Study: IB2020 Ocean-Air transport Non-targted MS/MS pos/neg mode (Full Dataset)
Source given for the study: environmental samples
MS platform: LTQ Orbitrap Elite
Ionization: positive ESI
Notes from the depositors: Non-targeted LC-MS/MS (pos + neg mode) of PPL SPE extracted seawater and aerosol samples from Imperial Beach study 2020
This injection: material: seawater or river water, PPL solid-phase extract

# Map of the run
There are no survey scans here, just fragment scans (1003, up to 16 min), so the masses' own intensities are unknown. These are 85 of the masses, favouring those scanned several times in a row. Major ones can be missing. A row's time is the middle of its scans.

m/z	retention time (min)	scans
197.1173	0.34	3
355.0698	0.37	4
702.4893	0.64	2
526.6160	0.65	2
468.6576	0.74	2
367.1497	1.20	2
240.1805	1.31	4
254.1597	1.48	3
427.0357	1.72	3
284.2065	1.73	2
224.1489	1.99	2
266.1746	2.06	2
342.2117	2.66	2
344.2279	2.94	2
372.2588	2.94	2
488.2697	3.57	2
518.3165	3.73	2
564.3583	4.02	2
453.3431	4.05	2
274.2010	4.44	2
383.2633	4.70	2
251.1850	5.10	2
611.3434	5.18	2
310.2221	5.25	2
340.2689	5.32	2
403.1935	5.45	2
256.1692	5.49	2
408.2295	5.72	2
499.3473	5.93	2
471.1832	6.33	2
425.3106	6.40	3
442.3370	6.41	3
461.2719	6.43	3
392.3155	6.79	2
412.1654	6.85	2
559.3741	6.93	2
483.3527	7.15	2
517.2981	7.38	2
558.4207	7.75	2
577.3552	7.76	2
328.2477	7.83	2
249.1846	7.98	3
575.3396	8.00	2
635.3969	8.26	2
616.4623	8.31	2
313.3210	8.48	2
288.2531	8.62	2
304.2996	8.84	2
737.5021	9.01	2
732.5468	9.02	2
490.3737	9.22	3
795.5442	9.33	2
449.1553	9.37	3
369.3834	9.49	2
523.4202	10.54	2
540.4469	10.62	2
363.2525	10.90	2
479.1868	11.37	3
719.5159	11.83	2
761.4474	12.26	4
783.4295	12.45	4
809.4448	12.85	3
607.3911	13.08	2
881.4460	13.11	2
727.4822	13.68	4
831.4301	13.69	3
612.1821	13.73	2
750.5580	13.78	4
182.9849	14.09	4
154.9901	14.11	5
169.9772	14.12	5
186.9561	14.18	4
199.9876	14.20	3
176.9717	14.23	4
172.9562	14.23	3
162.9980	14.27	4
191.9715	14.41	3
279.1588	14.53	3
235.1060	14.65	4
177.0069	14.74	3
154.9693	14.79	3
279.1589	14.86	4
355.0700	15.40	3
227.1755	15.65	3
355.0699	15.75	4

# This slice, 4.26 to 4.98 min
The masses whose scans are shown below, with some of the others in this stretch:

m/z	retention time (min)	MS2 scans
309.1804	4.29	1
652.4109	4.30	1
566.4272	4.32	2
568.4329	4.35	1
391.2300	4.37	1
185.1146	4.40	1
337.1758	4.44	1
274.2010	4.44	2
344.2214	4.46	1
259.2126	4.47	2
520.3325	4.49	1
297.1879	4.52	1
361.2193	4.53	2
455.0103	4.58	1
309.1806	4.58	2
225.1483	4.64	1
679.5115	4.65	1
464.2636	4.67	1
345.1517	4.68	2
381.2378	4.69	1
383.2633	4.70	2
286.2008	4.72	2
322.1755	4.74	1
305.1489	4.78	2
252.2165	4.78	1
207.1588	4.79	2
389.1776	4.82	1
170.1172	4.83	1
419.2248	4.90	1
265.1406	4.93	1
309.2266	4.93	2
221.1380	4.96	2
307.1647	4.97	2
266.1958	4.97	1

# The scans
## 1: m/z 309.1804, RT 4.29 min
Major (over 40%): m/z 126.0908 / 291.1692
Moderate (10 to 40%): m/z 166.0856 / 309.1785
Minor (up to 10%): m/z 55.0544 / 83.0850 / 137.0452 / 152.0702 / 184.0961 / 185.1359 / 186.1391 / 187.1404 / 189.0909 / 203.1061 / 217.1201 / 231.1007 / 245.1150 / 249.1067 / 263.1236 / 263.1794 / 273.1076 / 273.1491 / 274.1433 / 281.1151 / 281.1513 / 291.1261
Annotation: Ion formula C16H25N2O4+; adduct and structure open. Estimated probability 0.96.
Fragment ions: 309.1785 C16H25N2O4+ precursor; 291.1692 C16H23N2O3+ (H2O lost); 166.0856 C9H12NO2+; 126.0908 C7H12NO+; 83.0850 C6H11+

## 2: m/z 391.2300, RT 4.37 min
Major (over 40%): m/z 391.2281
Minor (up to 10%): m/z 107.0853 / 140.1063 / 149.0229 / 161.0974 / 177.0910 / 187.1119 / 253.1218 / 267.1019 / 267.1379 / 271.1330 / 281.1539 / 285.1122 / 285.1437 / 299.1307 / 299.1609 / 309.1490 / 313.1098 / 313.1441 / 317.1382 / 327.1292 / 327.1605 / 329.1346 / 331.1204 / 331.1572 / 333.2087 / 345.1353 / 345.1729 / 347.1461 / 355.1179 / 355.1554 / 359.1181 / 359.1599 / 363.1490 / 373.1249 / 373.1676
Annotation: Fragments with one fitting formula: 140.1063 C8H14NO+, 107.0853 C8H11+. No formula scored well. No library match.

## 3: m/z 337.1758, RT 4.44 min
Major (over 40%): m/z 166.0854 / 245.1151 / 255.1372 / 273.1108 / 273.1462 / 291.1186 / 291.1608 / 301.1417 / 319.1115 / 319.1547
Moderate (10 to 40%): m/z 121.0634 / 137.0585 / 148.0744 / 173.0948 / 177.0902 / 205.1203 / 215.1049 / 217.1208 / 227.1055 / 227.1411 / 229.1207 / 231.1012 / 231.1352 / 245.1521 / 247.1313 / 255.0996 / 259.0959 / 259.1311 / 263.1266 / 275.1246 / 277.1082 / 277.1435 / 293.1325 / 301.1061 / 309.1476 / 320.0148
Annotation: Fragments with one fitting formula: 173.0948 C12H13O+, 166.0854 C9H12NO2+. No formula scored well. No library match.

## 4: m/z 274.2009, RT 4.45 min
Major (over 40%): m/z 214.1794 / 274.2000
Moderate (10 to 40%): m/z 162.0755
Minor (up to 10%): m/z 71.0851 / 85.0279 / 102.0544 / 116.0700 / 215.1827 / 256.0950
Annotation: Ion formula C14H28NO4+; adduct and structure open. Estimated probability 1.00.
Fragment ions: 274.2000 C14H28NO4+ precursor; 214.1794 C12H24NO2+ (C2H4O2 lost); 162.0755 C6H12NO4+; 116.0700 C5H10NO2+; 102.0544 C4H8NO2+

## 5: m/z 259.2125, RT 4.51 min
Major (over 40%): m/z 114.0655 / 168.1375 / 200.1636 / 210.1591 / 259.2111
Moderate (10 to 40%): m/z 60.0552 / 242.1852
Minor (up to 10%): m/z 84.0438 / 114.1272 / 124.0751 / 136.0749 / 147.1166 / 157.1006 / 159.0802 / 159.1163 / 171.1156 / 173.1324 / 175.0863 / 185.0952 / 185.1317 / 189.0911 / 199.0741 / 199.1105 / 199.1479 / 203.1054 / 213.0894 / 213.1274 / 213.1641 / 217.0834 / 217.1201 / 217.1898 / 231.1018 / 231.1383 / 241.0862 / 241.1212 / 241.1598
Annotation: Likely formula C12H26N4O2 ([M+H]+, ion C12H27N4O2+). Estimated probability 0.79. Likely class: Carboxylic acids and derivatives.
Fragment ions: 259.2111 C12H27N4O2+ precursor; 242.1852 C12H24N3O2+ (NH3 lost); 210.1591 C11H20N3O+; 200.1636 C11H22NO2+ (CH5N3 lost); 168.1375 C10H18NO+ (C2H9N3O lost); 114.1272 C7H16N+; 114.0655 C4H8N3O+

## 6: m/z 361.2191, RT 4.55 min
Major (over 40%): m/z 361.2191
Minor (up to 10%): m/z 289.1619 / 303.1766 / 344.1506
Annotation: Likely formula C16H34O7 ([M+Na]+, ion C16H34NaO7+). Estimated probability 0.91. Likely class: Organooxygen compounds. This ion alone may not settle the call.
Fragment ions: 361.2191 C16H34NaO7+ precursor; 303.1766 C13H28NaO6+ (C3H6O lost)

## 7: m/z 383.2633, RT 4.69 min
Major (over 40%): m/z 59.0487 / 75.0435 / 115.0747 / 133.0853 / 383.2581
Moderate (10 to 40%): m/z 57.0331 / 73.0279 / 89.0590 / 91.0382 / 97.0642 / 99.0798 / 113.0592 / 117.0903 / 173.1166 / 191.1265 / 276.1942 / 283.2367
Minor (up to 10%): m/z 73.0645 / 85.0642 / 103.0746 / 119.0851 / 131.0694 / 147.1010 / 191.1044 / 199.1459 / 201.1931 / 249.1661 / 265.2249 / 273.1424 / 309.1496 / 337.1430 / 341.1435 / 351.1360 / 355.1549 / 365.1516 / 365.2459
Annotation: Likely formula C18H38O8 ([M+H]+, ion C18H39O8+). Estimated probability 0.90. Likely class: Organooxygen compounds.
Fragment ions: 383.2581 C18H39O8+ precursor; 191.1265 C9H19O4+; 173.1166 C9H17O3+; 147.1010 C7H15O3+; 133.0853 C6H13O3+; 131.0694 C6H11O3+; 119.0851 C9H11+; 117.0903 C6H13O2+; 115.0747 C6H11O2+; 113.0592 C6H9O2+; 103.0746 C5H11O2+; 99.0798 C6H11O+; 97.0642 C6H9O+; 91.0382 C3H7O3+; 89.0590 C4H9O2+; 85.0642 C5H9O+; 75.0435 C3H7O2+; 73.0645 C4H9O+; 73.0279 C3H5O2+; 59.0487 C3H7O+; 57.0331 C3H5O+

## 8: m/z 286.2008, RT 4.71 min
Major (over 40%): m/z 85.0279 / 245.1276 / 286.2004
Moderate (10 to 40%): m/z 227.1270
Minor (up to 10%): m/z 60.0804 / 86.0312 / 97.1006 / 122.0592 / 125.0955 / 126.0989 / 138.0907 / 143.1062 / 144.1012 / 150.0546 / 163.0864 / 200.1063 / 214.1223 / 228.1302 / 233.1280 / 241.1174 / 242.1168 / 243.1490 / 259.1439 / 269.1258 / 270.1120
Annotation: acylcarnitine; CAR 8:1; C15H27NO4; [M+H]+.
Fragment ions: 286.2004 C15H28NO4+ precursor; 227.1270 C12H19O4+ (C3H9N lost); 144.1012 C7H14NO2+; 125.0955 C8H13O+; 97.1006 C7H13+; 85.0279 C4H5O2+; 60.0804 C3H10N+

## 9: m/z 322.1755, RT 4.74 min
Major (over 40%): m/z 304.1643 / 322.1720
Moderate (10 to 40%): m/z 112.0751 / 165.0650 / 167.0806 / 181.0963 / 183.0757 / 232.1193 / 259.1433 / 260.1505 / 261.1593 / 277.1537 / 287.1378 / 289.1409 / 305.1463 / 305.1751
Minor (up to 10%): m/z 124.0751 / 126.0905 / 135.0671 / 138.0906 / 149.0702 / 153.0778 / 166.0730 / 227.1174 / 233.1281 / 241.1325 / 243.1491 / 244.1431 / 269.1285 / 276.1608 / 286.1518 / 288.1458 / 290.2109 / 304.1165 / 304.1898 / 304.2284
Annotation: Mass differences fit H2O to 304.1643, H2O + NH3 to 287.1378, CH3NO to 277.1537. Fragments with one fitting formula: 167.0806 C8H11N2O2+, 138.0906 C8H12NO+, 126.0905 C7H12NO+, 124.0751 C7H10NO+, 112.0751 C6H10NO+. No formula scored well. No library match.

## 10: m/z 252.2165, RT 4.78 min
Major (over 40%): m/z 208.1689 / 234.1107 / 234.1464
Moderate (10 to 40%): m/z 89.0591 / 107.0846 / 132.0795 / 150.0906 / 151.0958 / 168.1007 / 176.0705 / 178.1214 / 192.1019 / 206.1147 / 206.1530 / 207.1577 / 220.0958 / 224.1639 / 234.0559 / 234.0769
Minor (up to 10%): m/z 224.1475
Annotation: Ion formula C12H30NO4+; adduct and structure open. This scan alone may not settle the call.

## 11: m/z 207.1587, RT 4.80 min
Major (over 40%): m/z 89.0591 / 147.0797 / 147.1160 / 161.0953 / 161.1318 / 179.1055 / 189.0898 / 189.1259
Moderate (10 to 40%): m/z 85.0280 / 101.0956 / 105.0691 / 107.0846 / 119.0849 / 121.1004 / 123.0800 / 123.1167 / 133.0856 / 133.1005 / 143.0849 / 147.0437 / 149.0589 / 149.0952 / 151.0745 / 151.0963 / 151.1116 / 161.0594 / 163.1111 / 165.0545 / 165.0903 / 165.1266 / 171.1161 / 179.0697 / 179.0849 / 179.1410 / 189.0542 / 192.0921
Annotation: Ion formula C10H23O4+; adduct and structure open. This scan alone may not settle the call.

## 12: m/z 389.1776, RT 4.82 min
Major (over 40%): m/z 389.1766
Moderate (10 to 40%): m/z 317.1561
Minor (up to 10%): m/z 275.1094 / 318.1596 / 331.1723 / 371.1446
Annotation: Likely formula C16H30O9 ([M+Na]+, ion C16H30NaO9+). Estimated probability 0.96.
Fragment ions: 389.1766 C16H30NaO9+ precursor; 317.1561 C13H26NaO7+ (C3H4O2 lost); 275.1094 C10H20NaO7+
Chance of each structure for C16H30O9 [M+Na]+: C=COCCOCCOCCOCCOCCOCCOCC(=O)O (0.15); something else (0.85)

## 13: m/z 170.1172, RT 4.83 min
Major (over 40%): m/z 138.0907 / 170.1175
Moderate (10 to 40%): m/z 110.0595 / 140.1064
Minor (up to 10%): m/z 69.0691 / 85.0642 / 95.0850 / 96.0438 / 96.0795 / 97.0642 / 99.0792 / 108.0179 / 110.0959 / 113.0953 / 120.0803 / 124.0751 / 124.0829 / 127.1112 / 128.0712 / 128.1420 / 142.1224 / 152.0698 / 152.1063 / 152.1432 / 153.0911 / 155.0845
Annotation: Ion formula C9H16NO2+; adduct and structure open. Estimated probability 1.00.
Fragment ions: 170.1175 C9H16NO2+ precursor; 142.1224 C8H16NO+ (CO lost); 140.1064 C8H14NO+ (CH2O lost); 138.0907 C8H12NO+ (CH4O lost); 127.1112 C8H15O+ (HNCO lost); 113.0953 C7H13O+ (C2H3NO lost); 110.0959 C7H12N+ (C2H4O2 lost); 110.0595 C6H8NO+ (C3H8O lost); 97.0642 C6H9O+ (C3H7NO lost); 95.0850 C7H11+ (C2H5NO2 lost); 85.0642 C5H9O+ (C4H7NO lost)

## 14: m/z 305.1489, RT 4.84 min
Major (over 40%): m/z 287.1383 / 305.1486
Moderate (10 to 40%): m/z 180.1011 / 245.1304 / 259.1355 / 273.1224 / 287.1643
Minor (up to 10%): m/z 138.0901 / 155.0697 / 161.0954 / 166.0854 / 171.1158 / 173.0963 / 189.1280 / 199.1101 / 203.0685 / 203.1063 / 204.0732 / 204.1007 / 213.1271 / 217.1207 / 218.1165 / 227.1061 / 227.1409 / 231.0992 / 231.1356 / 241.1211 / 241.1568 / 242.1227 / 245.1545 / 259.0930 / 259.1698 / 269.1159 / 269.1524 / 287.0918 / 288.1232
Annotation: Mass differences fit H2O to 287.1383, CH4O to 273.1224. Candidate ion formulas, none certain: C16H21N2O4+ 0.95. Top candidate: [M+H]+ of C16H20N2O4. Assuming C16H21N2O4+: assigned ions: 287.1383 C16H19N2O3+, 273.1224 C15H17N2O3+, 227.1061 C15H15O2+, 217.1207 C14H17O2+, 213.1271 C15H17O+, 203.1063 C13H15O2+, 203.0685 C12H11O3+, 180.1011 C10H14NO2+, 166.0854 C9H12NO2+, 155.0697 C8H11O3+, 138.0901 C8H12NO+. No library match.

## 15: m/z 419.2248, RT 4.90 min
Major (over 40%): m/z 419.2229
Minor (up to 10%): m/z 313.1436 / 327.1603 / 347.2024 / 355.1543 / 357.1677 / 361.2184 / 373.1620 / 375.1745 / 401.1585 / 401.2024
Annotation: Likely formula C18H36O9 ([M+Na]+, ion C18H36NaO9+). This scan alone may not settle the call. Estimated probability 0.90.
Fragment ions: 419.2229 C18H36NaO9+ precursor; 361.2184 C16H34NaO7+ (C2H2O2 lost); 347.2024 C15H32NaO7+ (C3H4O2 lost)
Chance of each structure for C18H36O9 [M+Na]+: CCCCOCCOCCOCCOCCOCCOCCOCC(=O)O (0.36); something else (0.64)

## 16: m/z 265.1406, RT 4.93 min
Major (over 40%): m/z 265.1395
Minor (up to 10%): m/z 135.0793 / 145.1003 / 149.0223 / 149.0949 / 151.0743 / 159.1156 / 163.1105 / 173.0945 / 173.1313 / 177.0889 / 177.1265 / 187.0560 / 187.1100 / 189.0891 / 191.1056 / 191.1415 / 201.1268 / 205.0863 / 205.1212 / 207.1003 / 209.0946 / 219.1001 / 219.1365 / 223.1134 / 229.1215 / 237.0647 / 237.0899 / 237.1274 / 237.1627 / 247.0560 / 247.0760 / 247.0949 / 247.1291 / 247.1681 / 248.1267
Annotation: Best ion formula, uncertain: C13H22NaO4+. This spectrum alone may not be enough to confirm it.

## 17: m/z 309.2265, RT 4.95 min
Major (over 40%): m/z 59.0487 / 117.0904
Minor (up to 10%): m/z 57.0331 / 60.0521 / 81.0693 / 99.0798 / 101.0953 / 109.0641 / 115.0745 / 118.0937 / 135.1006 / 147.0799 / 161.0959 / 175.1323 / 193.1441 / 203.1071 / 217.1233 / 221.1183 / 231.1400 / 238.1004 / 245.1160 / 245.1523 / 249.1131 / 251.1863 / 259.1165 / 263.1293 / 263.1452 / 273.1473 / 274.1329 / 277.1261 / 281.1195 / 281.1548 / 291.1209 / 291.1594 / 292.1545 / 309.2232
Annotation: Ion formula C15H33O6+; adduct and structure open. Estimated probability 1.00. Likely class: Organooxygen compounds.
Fragment ions: 309.2232 C15H33O6+ precursor; 175.1323 C9H19O3+; 117.0904 C6H13O2+; 109.0641 C7H9O+; 99.0798 C6H11O+; 59.0487 C3H7O+; 57.0331 C3H5O+

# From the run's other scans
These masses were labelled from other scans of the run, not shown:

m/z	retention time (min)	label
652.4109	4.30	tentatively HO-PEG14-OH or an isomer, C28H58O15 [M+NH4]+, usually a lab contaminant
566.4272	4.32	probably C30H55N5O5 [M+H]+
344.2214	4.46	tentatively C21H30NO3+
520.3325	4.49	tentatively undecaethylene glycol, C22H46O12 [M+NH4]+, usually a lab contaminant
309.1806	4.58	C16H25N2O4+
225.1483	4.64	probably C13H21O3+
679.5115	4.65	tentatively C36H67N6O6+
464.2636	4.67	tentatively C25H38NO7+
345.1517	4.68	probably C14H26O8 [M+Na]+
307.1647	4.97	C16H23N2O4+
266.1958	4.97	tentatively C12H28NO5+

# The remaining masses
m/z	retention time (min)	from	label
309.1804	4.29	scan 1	C16H25N2O4+
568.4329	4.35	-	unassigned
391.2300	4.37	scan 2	unassigned
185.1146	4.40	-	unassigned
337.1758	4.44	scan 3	unassigned
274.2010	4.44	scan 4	C14H28NO4+
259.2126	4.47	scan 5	probably C12H26N4O2 [M+H]+
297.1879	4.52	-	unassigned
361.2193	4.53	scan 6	probably C16H34O7 [M+Na]+
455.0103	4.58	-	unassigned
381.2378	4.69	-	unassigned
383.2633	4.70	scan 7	probably C18H38O8 [M+H]+
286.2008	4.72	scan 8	CAR 8:1, C15H27NO4 [M+H]+
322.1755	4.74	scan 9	unassigned
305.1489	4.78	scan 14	unassigned
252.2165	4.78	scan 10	probably C12H30NO4+
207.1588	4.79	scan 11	probably C10H23O4+
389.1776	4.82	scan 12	probably C16H30O9 [M+Na]+
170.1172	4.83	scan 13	C9H16NO2+
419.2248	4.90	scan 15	probably C18H36O9 [M+Na]+
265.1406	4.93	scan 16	tentatively C13H22NaO4+
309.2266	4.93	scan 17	C15H33O6+
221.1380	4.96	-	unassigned